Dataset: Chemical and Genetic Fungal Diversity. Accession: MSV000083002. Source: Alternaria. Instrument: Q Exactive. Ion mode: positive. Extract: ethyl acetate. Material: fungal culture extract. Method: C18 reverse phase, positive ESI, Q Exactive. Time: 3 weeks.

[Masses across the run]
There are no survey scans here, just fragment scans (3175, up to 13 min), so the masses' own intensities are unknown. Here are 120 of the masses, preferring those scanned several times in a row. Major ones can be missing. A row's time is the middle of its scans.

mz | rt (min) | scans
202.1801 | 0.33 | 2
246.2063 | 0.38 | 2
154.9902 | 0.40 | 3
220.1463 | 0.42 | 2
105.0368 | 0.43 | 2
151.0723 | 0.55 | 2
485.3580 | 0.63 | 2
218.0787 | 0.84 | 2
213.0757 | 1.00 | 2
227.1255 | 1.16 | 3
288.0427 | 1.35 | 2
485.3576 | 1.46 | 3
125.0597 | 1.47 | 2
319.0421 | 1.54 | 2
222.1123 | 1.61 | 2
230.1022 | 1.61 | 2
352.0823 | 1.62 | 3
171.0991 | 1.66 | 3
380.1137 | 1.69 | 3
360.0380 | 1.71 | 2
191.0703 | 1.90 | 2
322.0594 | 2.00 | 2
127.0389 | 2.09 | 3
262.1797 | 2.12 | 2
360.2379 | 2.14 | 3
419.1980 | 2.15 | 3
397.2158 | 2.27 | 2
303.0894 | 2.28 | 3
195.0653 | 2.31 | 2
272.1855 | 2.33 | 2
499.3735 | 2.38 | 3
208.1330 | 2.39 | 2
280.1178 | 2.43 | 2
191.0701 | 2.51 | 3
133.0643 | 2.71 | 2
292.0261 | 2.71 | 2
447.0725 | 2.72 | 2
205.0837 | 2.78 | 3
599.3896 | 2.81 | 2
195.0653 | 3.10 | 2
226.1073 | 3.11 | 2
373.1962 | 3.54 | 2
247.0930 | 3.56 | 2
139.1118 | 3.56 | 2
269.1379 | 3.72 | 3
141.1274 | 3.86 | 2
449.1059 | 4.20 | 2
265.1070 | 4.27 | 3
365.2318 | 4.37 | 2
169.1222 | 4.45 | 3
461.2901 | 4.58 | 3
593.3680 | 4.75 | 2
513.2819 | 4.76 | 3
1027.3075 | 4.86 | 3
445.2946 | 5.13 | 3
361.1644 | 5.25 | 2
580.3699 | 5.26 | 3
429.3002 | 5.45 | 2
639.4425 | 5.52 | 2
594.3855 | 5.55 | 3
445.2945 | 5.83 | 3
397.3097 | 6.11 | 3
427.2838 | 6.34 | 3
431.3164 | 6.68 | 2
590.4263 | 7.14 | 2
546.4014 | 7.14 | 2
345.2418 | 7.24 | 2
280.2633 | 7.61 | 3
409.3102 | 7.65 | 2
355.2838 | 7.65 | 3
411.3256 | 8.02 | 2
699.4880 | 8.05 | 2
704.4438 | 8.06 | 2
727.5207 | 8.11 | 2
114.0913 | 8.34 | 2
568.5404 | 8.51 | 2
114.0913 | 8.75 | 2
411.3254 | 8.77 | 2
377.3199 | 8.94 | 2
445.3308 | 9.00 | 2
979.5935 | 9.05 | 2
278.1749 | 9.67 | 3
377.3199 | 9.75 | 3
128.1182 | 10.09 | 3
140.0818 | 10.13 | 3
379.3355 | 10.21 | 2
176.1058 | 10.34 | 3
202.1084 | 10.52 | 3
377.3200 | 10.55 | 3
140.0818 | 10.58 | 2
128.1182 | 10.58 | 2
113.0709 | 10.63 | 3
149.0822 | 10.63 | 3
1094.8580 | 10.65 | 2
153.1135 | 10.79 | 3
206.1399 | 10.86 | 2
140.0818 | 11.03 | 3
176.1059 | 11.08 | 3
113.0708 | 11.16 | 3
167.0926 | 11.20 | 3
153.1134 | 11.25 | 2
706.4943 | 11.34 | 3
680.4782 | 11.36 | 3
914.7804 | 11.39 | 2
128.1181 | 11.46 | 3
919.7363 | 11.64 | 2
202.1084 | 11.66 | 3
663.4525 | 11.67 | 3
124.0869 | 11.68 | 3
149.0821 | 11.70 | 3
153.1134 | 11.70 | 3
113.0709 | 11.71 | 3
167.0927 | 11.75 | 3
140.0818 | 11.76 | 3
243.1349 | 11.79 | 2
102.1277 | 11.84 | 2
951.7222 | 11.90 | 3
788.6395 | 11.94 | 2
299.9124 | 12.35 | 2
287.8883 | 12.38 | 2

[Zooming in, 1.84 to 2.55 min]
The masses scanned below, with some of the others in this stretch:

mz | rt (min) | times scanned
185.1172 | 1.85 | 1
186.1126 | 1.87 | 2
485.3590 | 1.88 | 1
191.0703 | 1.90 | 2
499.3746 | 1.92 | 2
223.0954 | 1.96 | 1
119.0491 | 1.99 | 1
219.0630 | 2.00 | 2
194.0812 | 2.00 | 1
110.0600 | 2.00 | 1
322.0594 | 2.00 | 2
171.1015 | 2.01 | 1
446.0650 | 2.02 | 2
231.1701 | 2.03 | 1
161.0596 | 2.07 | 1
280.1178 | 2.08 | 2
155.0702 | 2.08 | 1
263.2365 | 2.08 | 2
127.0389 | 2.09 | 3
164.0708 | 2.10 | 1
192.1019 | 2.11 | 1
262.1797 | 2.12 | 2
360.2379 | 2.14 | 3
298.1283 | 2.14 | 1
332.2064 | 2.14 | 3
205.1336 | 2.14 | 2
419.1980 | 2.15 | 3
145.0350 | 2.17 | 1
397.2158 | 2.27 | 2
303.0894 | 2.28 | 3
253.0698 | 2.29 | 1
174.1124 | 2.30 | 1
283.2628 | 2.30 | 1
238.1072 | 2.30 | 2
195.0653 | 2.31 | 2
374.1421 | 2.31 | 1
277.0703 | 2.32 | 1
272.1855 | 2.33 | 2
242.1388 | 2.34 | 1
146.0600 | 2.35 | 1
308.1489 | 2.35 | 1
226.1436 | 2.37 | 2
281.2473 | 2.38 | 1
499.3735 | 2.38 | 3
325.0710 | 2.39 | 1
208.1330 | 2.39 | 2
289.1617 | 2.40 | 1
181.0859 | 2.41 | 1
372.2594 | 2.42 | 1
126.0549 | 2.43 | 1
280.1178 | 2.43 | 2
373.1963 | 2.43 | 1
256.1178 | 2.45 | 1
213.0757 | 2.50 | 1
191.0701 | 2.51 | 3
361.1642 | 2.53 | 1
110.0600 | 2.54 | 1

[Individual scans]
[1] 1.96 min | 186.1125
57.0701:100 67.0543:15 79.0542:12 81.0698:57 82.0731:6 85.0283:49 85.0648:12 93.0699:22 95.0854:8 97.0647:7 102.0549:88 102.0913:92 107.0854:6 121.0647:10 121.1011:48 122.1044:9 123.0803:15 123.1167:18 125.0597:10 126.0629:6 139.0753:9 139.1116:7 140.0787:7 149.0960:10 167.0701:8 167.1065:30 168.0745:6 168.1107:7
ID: C9H16NO3+; most likely C9H15NO3 as [M+H]+. No structure assigned. Estimated probability 0.82.
Candidates for C9H15NO3 [M+H]+, with the chance of each:
- CC(=O)CC(=O)NC(=O)CC(C)C (in silico) 0.07
- 2-methyl-N-(3-oxobutanoyl)butanamide, CCC(C)C(=O)NC(=O)CC(C)=O 0.06
- N-(3-oxobutanoyl)pentanamide, CCCCC(=O)NC(=O)CC(C)=O 0.04
- other 0.83
Fragment ions:
- 57.0701: C4H9+
- 67.0543: C5H7+
- 79.0542: C6H7+
- 81.0698: C6H9+
- 85.0283: C4H5O2+
- 85.0648: C5H9O+
- 93.0699: C7H9+ (loss of C2H7NO3)
- 95.0854: C7H11+ (loss of C2H5NO3)
- 97.0647: C6H9O+ (loss of C3H7NO2)
- 102.0549: C4H8NO2+ (loss of C5H8O)
- 102.0913: C5H12NO+ (loss of C4H4O2)
- 107.0854: C8H11+ (loss of CH5NO3)
- 121.0647: C8H9O+
- 123.0803: C8H11O+ (loss of CH5NO2)
- 125.0597: C7H9O2+ (loss of C2H7NO)
- 139.0753: C8H11O2+ (loss of CH5NO)

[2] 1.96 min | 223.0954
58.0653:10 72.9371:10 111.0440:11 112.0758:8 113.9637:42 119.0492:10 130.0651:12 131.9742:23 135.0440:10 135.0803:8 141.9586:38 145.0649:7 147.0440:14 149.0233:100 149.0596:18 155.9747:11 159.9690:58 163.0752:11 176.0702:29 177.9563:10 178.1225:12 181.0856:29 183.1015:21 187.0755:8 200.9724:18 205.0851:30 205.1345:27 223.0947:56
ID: Precursor loses H2O to 205.0851, C2H2O to 181.0856, C2H4O2 to 163.0752. By mass alone: 135.0803 C9H11O+, 130.0651 C9H8N+, 112.0758 C6H10NO+, 111.0440 C6H7O2+, 58.0653 C3H8N+.

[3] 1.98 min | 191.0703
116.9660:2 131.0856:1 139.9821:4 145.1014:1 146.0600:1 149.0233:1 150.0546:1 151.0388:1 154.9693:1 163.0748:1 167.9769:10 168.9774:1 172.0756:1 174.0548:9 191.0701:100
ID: Ion formula probably C11H11O3+. A better scan would help confirm this.

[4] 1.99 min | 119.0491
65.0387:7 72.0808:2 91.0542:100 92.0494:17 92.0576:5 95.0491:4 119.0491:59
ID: The ion is C8H7O+. Estimated probability 0.99.
Fragment ions:
- 65.0387: C5H5+ (loss of C3H2O)
- 91.0542: C7H7+ (loss of CO)
- 119.0491: C8H7O+ precursor

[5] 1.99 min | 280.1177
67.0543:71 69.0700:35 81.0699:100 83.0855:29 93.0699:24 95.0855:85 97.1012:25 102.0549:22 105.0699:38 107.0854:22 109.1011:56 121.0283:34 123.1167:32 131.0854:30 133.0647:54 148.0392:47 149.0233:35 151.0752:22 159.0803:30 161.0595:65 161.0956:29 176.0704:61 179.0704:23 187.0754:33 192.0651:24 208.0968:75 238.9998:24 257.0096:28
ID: C14H18NO5+; most likely C14H17NO5 as [M+H]+. No structure assigned. Estimated probability 0.77.
Candidates for C14H17NO5 [M+H]+, with the chance of each:
- C=C1C(O)C2(C(=O)N1OC)C(=CCC)C=CC(=O)C2O 0.43
- CCC=C1C=CC(=O)C(O)C12C(=O)N(OC)C1(C)OC21 0.07
- other 0.50
Fragment ions:
- 67.0543: C5H7+
- 69.0700: C5H9+
- 81.0699: C6H9+
- 83.0855: C6H11+
- 93.0699: C7H9+
- 95.0855: C7H11+
- 97.1012: C7H13+
- 102.0549: C4H8NO2+
- 105.0699: C8H9+
- 107.0854: C8H11+
- 109.1011: C8H13+
- 121.0283: C7H5O2+
- 123.1167: C9H15+
- 131.0854: C10H11+
- 133.0647: C9H9O+
- 148.0392: C8H6NO2+
- 149.0233: C8H5O3+
- 151.0752: C9H11O2+
- 159.0803: C11H11O+
- 161.0595: C10H9O2+
- 161.0956: C11H13O+
- 176.0704: C10H10NO2+
- 179.0704: C10H11O3+
- 187.0754: C12H11O2+ (loss of C2H7NO3)
- 192.0651: C10H10NO3+ (loss of C4H8O2)
- 208.0968: C11H14NO3+ (loss of C3H4O2)

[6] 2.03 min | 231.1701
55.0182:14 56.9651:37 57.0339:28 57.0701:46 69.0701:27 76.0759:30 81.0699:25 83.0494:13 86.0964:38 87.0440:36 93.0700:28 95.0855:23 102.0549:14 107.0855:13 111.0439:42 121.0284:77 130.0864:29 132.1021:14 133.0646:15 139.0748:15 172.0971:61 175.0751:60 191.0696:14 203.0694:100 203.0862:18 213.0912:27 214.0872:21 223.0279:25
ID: Ion formula probably C11H23N2O3+. A better scan would help confirm this. Estimated probability 0.75.
Fragment ions:
- 55.0182: C3H3O+
- 57.0339: C3H5O+
- 57.0701: C4H9+
- 69.0701: C5H9+
- 76.0759: C3H10NO+
- 81.0699: C6H9+
- 83.0494: C5H7O+
- 86.0964: C5H12N+
- 87.0440: C4H7O2+
- 93.0700: C7H9+
- 95.0855: C7H11+
- 102.0549: C4H8NO2+
- 107.0855: C8H11+
- 111.0439: C6H7O2+
- 121.0284: C7H5O2+
- 130.0864: C6H12NO2+
- 132.1021: C6H14NO2+ (loss of C5H9NO)
- 139.0748: C8H11O2+
- 172.0971: C8H14NO3+ (loss of C3H9N)

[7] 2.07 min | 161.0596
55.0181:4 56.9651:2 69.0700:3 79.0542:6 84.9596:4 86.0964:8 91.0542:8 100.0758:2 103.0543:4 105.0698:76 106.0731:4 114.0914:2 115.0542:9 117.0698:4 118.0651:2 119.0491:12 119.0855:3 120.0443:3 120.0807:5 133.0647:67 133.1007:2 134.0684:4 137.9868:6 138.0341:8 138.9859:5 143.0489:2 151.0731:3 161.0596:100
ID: Precursor loses CO to 133.0647, C2H2O to 119.0491, CH2O2 to 115.0542. By mass alone: 117.0698 C9H9+, 115.0542 C9H7+, 105.0698 C8H9+, 103.0543 C8H7+, 91.0542 C7H7+, 86.0964 C5H12N+, 79.0542 C6H7+, 55.0181 C3H3O+.

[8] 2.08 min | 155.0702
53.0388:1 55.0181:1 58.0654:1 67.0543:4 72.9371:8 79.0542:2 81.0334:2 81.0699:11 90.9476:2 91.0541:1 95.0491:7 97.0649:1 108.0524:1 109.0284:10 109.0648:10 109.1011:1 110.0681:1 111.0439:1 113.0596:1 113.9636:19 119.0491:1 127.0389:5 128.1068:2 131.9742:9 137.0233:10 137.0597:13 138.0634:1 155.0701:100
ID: C8H11O3+; most likely C8H10O3 as [M+H]+. No structure assigned. Estimated probability 0.76.
Fragment ions:
- 67.0543: C5H7+ (loss of C3H4O3)
- 79.0542: C6H7+ (loss of C2H4O3)
- 81.0334: C5H5O+ (loss of C3H6O2)
- 81.0699: C6H9+ (loss of C2H2O3)
- 91.0541: C7H7+ (loss of CH2O2 + H2O)
- 95.0491: C6H7O+ (loss of C2H4O2)
- 109.0284: C6H5O2+ (loss of C2H6O)
- 109.0648: C7H9O+ (loss of CH2O2)
- 111.0439: C6H7O2+ (loss of C2H4O)
- 113.0596: C6H9O2+ (loss of C2H2O)
- 119.0491: C8H7O+ (loss of 2 H2O)
- 127.0389: C6H7O3+ (loss of C2H4)
- 137.0597: C8H9O2+ (loss of H2O)
- 155.0701: C8H11O3+ precursor

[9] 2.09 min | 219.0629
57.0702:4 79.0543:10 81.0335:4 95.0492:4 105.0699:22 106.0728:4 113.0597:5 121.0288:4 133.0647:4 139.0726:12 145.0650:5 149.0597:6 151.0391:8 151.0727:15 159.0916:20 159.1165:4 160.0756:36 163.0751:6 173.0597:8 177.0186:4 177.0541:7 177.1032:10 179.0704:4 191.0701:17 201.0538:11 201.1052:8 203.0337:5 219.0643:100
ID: By mass alone: 113.0597 C6H9O2+, 105.0699 C8H9+, 95.0492 C6H7O+, 81.0335 C5H5O+, 79.0543 C6H7+, 57.0702 C4H9+.

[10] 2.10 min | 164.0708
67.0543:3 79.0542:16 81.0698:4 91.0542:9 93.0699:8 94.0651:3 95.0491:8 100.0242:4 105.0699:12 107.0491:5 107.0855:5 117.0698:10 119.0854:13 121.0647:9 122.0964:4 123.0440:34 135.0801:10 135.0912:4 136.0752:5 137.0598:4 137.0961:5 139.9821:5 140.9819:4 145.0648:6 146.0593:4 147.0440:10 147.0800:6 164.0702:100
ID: Ion formula probably C9H10NO2+. Estimated probability 0.78.
Fragment ions:
- 67.0543: C5H7+ (loss of C4H3NO2)
- 79.0542: C6H7+ (loss of C3H3NO2)
- 81.0698: C6H9+ (loss of C3HNO2)
- 91.0542: C7H7+ (loss of C2H3NO2)
- 93.0699: C7H9+ (loss of C2HNO2)
- 94.0651: C6H8N+ (loss of C3H2O2)
- 95.0491: C6H7O+ (loss of C3H3NO)
- 105.0699: C8H9+ (loss of CHNO2)
- 107.0491: C7H7O+ (loss of C2H3NO)
- 121.0647: C8H9O+ (loss of HNCO)
- 123.0440: C7H7O2+ (loss of C2H3N)
- 136.0752: C8H10NO+ (loss of CO)
- 137.0598: C8H9O2+ (loss of HCN)
- 146.0593: C9H8NO+ (loss of H2O)
- 147.0440: C9H7O2+ (loss of NH3)
- 164.0702: C9H10NO2+ precursor

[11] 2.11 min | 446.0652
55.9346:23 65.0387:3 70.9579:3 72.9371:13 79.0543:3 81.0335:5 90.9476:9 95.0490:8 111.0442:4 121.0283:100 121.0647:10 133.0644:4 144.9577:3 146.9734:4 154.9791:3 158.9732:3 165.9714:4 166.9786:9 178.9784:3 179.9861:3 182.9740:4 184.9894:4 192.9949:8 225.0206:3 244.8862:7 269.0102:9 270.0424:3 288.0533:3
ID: By mass alone: 121.0647 C8H9O+, 95.0490 C6H7O+. Tentative formulas, best first: C19H16N3O8S+, score 0.39.

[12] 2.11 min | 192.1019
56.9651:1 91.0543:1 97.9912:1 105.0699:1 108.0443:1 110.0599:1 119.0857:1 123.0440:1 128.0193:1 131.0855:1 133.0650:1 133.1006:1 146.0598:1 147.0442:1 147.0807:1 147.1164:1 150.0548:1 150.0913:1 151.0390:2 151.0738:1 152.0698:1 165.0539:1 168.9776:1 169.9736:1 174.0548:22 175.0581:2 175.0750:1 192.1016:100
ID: The ion is C11H14NO2+. A better scan would help confirm this.

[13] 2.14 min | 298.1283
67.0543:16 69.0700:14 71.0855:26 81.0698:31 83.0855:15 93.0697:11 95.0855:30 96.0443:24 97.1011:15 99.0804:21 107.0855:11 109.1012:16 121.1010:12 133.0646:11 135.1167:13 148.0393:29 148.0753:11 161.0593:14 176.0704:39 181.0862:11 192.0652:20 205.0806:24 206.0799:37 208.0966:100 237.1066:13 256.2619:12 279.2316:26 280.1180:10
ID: Ion formula probably C14H20NO6+. Estimated probability 0.77.
Fragment ions:
- 67.0543: C5H7+
- 69.0700: C5H9+
- 71.0855: C5H11+
- 81.0698: C6H9+
- 83.0855: C6H11+
- 93.0697: C7H9+
- 95.0855: C7H11+
- 96.0443: C5H6NO+
- 97.1011: C7H13+
- 99.0804: C6H11O+
- 107.0855: C8H11+
- 109.1012: C8H13+
- 121.1010: C9H13+
- 133.0646: C9H9O+
- 135.1167: C10H15+
- 148.0393: C8H6NO2+
- 148.0753: C9H10NO+
- 161.0593: C10H9O2+
- 176.0704: C10H10NO2+
- 181.0862: C10H13O3+
- 192.0652: C10H10NO3+
- 208.0966: C11H14NO3+ (loss of C3H6O3)
- 280.1180: C14H18NO5+ (loss of H2O)

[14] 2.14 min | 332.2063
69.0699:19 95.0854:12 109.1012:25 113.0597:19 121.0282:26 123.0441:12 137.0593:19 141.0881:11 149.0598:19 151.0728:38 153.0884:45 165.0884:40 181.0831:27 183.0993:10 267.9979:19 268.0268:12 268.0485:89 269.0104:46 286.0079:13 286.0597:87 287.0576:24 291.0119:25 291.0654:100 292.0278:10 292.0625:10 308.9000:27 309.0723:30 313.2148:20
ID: Ion formula probably C16H30NO6+. A better scan would help confirm this. Some main peaks are unassigned, so the spectrum may be mixed.

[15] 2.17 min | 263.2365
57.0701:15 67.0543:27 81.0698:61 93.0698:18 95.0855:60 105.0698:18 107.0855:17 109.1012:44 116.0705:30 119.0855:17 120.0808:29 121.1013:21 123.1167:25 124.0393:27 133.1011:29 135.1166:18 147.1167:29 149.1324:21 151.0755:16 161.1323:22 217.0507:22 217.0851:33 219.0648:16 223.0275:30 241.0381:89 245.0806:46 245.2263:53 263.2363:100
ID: Precursor loses H2O to 245.2263. By mass alone: 161.1323 C12H17+, 149.1324 C11H17+, 147.1167 C11H15+, 135.1166 C10H15+, 133.1011 C10H13+, 123.1167 C9H15+, 121.1013 C9H13+, 119.0855 C9H11+, 109.1012 C8H13+, 107.0855 C8H11+, 105.0698 C8H9+, 95.0855 C7H11+, 93.0698 C7H9+, 81.0698 C6H9+, 67.0543 C5H7+, 57.0701 C4H9+.

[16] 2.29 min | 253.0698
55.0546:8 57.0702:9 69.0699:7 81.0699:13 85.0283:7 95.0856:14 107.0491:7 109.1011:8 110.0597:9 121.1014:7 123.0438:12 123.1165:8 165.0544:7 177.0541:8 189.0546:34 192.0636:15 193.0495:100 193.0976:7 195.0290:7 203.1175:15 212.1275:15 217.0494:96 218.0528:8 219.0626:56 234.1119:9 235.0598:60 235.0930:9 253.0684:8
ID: The ion is C12H13O6+. Another ion of the same compound would help confirm this. Estimated probability 0.95.
Fragment ions:
- 55.0546: C4H7+
- 57.0702: C4H9+
- 69.0699: C5H9+
- 81.0699: C6H9+
- 85.0283: C4H5O2+
- 107.0491: C7H7O+
- 121.1014: C9H13+
- 123.0438: C7H7O2+
- 165.0544: C9H9O3+ (loss of C3H4O3)
- 177.0541: C10H9O3+ (loss of C2H4O3)
- 189.0546: C11H9O3+ (loss of CH2O2 + H2O)
- 193.0495: C10H9O4+ (loss of C2H4O2)
- 195.0290: C9H7O5+ (loss of C3H6O)
- 217.0494: C12H9O4+ (loss of 2 H2O)
- 235.0598: C12H11O5+ (loss of H2O)
- 253.0684: C12H13O6+ precursor

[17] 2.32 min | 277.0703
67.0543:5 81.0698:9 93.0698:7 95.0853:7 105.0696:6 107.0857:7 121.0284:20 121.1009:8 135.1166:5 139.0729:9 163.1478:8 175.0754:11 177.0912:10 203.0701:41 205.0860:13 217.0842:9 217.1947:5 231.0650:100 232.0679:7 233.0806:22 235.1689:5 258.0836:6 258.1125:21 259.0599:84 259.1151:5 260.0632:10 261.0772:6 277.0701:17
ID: C14H13O6+; most likely C14H12O6 as [M+H]+. No structure assigned. Estimated probability 0.94.
Fragment ions:
- 67.0543: C5H7+
- 81.0698: C6H9+
- 93.0698: C7H9+
- 105.0696: C8H9+
- 121.0284: C7H5O2+
- 175.0754: C11H11O2+
- 177.0912: C11H13O2+ (loss of C3O4)
- 203.0701: C12H11O3+ (loss of C2H2O3)
- 205.0860: C12H13O3+ (loss of C2O3)
- 231.0650: C13H11O4+ (loss of CH2O2)
- 233.0806: C13H13O4+ (loss of CO2)
- 259.0599: C14H11O5+ (loss of H2O)
- 277.0701: C14H13O6+ precursor

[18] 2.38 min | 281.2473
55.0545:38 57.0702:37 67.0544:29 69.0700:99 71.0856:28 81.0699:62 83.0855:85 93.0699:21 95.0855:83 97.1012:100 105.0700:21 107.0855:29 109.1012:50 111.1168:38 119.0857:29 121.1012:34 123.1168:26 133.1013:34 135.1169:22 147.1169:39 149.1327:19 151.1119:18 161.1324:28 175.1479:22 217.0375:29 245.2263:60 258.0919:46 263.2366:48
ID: Lipid FA 18:2 (C18H32O2, [M+H]+), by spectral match. The chain is known only by its carbons and double bonds. Class: fatty acid.
Fragment ions:
- 57.0702: C4H9+
- 67.0544: C5H7+
- 69.0700: C5H9+
- 71.0856: C5H11+
- 81.0699: C6H9+
- 83.0855: C6H11+
- 93.0699: C7H9+
- 95.0855: C7H11+
- 97.1012: C7H13+
- 105.0700: C8H9+
- 107.0855: C8H11+
- 109.1012: C8H13+
- 111.1168: C8H15+
- 119.0857: C9H11+
- 121.1012: C9H13+
- 123.1168: C9H15+
- 133.1013: C10H13+
- 135.1169: C10H15+
- 147.1169: C11H15+
- 149.1327: C11H17+
- 151.1119: C10H15O+
- 245.2263: C18H29+ (loss of 2 H2O)
- 263.2366: C18H31O+ (loss of H2O)

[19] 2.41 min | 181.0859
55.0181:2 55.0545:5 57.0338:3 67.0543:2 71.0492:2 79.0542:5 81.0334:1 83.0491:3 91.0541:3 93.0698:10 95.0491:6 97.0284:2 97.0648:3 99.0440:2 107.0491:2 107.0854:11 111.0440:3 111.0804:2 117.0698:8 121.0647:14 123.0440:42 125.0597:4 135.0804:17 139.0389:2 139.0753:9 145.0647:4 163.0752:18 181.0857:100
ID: The ion is C10H13O3+. Estimated probability 1.00.
Fragment ions:
- 55.0181: C3H3O+
- 55.0545: C4H7+
- 57.0338: C3H5O+
- 67.0543: C5H7+
- 71.0492: C4H7O+
- 79.0542: C6H7+
- 83.0491: C5H7O+ (loss of C5H6O2)
- 91.0541: C7H7+ (loss of C3H6O3)
- 93.0698: C7H9+ (loss of C3H4O3)
- 95.0491: C6H7O+ (loss of C4H6O2)
- 97.0284: C5H5O2+ (loss of C5H8O)
- 97.0648: C6H9O+ (loss of C4H4O2)
- 99.0440: C5H7O2+ (loss of C5H6O)
- 107.0491: C7H7O+ (loss of C3H6O2)
- 107.0854: C8H11+ (loss of C2H2O3)
- 111.0440: C6H7O2+ (loss of C4H6O)
- 111.0804: C7H11O+ (loss of C3H2O2)
- 117.0698: C9H9+ (loss of CH2O2 + H2O)
- 121.0647: C8H9O+ (loss of C2H4O2)
- 123.0440: C7H7O2+ (loss of C3H6O)
- 125.0597: C7H9O2+ (loss of C3H4O)
- 135.0804: C9H11O+ (loss of CH2O2)
- 139.0389: C7H7O3+ (loss of C3H6)
- 139.0753: C8H11O2+ (loss of C2H2O)
- 145.0647: C10H9O+ (loss of 2 H2O)
- 163.0752: C10H11O2+ (loss of H2O)
- 181.0857: C10H13O3+ precursor

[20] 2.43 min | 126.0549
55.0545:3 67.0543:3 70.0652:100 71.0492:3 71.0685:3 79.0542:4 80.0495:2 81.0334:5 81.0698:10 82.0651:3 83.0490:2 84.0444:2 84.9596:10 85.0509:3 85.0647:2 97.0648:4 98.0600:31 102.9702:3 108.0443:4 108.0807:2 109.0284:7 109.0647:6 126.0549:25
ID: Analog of 4-Methylcatechol (Cc1ccc(O)c(O)c1); mass difference +0.9952, +N -CH. So [M+H]+ of C6H7NO2. The formula is firmer than the structure.
Fragment ions:
- 55.0545: C4H7+ (loss of C2HNO2)
- 67.0543: C5H7+ (loss of CHNO2)
- 70.0652: C4H8N+ (loss of C2O2)
- 80.0495: C5H6N+ (loss of CH2O2)
- 82.0651: C5H8N+ (loss of CO2)
- 83.0490: C5H7O+ (loss of HNCO)
- 84.0444: C4H6NO+ (loss of C2H2O)
- 98.0600: C5H8NO+ (loss of CO)
- 108.0443: C6H6NO+ (loss of H2O)
- 126.0549: C6H8NO2+ precursor

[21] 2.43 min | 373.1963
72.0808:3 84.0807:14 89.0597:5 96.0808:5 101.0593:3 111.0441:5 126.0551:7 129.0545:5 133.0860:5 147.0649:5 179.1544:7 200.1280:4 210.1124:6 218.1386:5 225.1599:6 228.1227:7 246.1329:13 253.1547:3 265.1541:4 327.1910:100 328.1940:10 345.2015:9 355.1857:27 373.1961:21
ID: C17H29N2O7+; most likely C17H28N2O7 as [M+H]+. No structure assigned. Estimated probability 0.94.
Fragment ions:
- 84.0807: C5H10N+
- 89.0597: C4H9O2+
- 96.0808: C6H10N+
- 111.0441: C6H7O2+
- 126.0551: C6H8NO2+
- 129.0545: C6H9O3+
- 133.0860: C6H13O3+
- 147.0649: C6H11O4+
- 179.1544: C11H19N2+
- 210.1124: C11H16NO3+
- 218.1386: C10H20NO4+
- 225.1599: C12H21N2O2+
- 228.1227: C11H18NO4+
- 246.1329: C11H20NO5+
- 327.1910: C16H27N2O5+ (loss of CH2O2)
- 345.2015: C16H29N2O6+ (loss of CO)
- 355.1857: C17H27N2O6+ (loss of H2O)
- 373.1961: C17H29N2O7+ precursor

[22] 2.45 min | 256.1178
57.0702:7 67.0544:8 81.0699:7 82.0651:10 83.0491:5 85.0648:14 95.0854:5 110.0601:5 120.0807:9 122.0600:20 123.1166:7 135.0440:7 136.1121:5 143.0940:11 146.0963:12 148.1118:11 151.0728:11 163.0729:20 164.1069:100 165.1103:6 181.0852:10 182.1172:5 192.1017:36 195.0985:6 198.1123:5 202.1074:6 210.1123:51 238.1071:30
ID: C12H18NO5+; most likely C12H17NO5 as [M+H]+. No structure assigned. Estimated probability 0.93.
Fragment ions:
- 57.0702: C4H9+
- 67.0544: C5H7+
- 81.0699: C6H9+
- 82.0651: C5H8N+
- 83.0491: C5H7O+
- 85.0648: C5H9O+
- 95.0854: C7H11+
- 110.0601: C6H8NO+
- 120.0807: C8H10N+
- 122.0600: C7H8NO+
- 123.1166: C9H15+
- 135.0440: C8H7O2+
- 136.1121: C9H14N+
- 146.0963: C10H12N+
- 148.1118: C10H14N+
- 164.1069: C10H14NO+ (loss of C2H4O4)
- 181.0852: C10H13O3+ (loss of C2H5NO2)
- 182.1172: C10H16NO2+ (loss of C2H2O3)
- 192.1017: C11H14NO2+ (loss of CH2O2 + H2O)
- 198.1123: C10H16NO3+ (loss of C2H2O2)
- 202.1074: C9H16NO4+ (loss of C3H2O)
- 210.1123: C11H16NO3+ (loss of CH2O2)
- 238.1071: C12H16NO4+ (loss of H2O)

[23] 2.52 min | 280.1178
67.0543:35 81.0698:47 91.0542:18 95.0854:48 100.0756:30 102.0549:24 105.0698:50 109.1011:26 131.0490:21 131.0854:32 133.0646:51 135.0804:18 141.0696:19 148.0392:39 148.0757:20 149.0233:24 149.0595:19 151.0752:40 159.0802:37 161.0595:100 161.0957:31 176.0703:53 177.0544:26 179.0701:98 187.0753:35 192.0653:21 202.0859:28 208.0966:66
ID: The ion is C14H18NO5+. Estimated probability 0.99.
Candidates, with the chance of each:
- C=C1C(O)C2(C(=O)N1OC)C(=CCC)C=CC(=O)C2O as [M+H]+ 0.32
- CCC=C1C=CC(=O)C(O)C12C(=O)N(OC)C1(C)OC21 as [M+H]+ 0.08
- CC=CC1C=CC(=O)C(O)C12C(=O)N(OC)C(C)(O)C2O as [M+H-H2O]+ 0.04
- other 0.56
Fragment ions:
- 67.0543: C5H7+
- 81.0698: C6H9+
- 91.0542: C7H7+
- 95.0854: C7H11+
- 100.0756: C5H10NO+
- 102.0549: C4H8NO2+
- 105.0698: C8H9+
- 109.1011: C8H13+
- 131.0490: C9H7O+
- 131.0854: C10H11+
- 133.0646: C9H9O+
- 135.0804: C9H11O+
- 141.0696: C11H9+
- 148.0392: C8H6NO2+
- 148.0757: C9H10NO+
- 149.0233: C8H5O3+
- 149.0595: C9H9O2+
- 151.0752: C9H11O2+
- 159.0802: C11H11O+
- 161.0595: C10H9O2+
- 161.0957: C11H13O+
- 176.0703: C10H10NO2+
- 177.0544: C10H9O3+
- 179.0701: C10H11O3+
- 187.0753: C12H11O2+ (loss of C2H7NO3)
- 192.0653: C10H10NO3+ (loss of C4H8O2)
- 202.0859: C12H12NO2+ (loss of C2H6O3)
- 208.0966: C11H14NO3+ (loss of C3H4O2)

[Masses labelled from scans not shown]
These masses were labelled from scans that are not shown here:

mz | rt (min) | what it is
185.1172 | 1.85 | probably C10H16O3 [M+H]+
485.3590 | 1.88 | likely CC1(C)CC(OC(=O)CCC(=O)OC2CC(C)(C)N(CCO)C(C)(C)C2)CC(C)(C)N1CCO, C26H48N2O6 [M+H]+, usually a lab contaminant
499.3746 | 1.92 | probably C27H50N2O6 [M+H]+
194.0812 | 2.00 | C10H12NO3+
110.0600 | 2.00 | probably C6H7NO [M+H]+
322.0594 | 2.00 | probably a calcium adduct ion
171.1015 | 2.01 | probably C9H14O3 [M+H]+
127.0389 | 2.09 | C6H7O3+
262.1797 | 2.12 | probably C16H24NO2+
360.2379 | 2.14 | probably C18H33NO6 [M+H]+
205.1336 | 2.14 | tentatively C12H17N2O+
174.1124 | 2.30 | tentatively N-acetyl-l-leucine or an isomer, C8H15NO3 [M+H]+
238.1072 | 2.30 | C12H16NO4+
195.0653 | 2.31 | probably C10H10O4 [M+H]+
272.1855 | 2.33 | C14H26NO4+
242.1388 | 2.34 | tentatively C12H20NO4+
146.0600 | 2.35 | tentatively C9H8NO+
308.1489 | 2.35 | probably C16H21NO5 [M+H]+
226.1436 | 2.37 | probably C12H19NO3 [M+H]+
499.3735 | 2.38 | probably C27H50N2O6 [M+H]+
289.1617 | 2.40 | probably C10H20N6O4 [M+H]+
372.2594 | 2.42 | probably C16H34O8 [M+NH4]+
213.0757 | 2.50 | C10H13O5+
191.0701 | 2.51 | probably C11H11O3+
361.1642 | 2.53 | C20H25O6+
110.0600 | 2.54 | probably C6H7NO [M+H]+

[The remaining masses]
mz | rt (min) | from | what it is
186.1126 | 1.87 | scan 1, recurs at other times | probably C9H15NO3 [M+H]+ (perhaps background, or a peak's tail)
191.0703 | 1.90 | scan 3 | tentatively C11H11O3+
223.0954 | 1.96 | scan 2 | unlabelled
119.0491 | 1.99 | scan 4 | C8H7O+
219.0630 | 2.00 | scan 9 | unlabelled
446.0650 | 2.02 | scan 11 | unlabelled
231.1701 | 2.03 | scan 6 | tentatively C11H23N2O3+
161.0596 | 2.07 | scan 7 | unlabelled
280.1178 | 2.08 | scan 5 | probably C14H17NO5 [M+H]+
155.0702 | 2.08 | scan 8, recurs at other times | probably C8H10O3 [M+H]+ (perhaps background, or a peak's tail)
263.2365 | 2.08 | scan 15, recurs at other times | unlabelled (perhaps background, or a peak's tail)
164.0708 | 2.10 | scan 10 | tentatively C9H10NO2+
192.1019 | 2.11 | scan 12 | probably C11H14NO2+
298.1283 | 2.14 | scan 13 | tentatively C14H20NO6+
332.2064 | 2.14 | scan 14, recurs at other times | tentatively C16H30NO6+ (the spectrum may be mixed) (perhaps background, or a peak's tail)
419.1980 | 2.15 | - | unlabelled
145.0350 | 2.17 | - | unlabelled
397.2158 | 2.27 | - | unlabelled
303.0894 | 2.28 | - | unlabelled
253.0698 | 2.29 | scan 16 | probably C12H13O6+
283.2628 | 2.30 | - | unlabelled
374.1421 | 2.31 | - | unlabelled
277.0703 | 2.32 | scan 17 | probably C14H12O6 [M+H]+
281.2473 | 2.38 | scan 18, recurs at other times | putatively FA 18:2, C18H32O2 [M+H]+ (perhaps background, or a peak's tail)
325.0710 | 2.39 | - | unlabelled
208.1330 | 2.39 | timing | probably [M+H-H2O]+ of the molecule that gives 226.1436 (C12H19NO3)
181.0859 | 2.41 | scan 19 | C10H13O3+
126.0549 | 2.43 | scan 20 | probably C6H7NO2 [M+H]+
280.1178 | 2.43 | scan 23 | C14H18NO5+
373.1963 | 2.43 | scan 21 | probably C17H28N2O7 [M+H]+
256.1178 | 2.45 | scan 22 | probably C12H17NO5 [M+H]+

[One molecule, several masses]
- At 2.37 min, 2 masses probably come from one molecule, C12H19NO3: 226.1436 [M+H]+ and 208.1330 [M+H-H2O]+.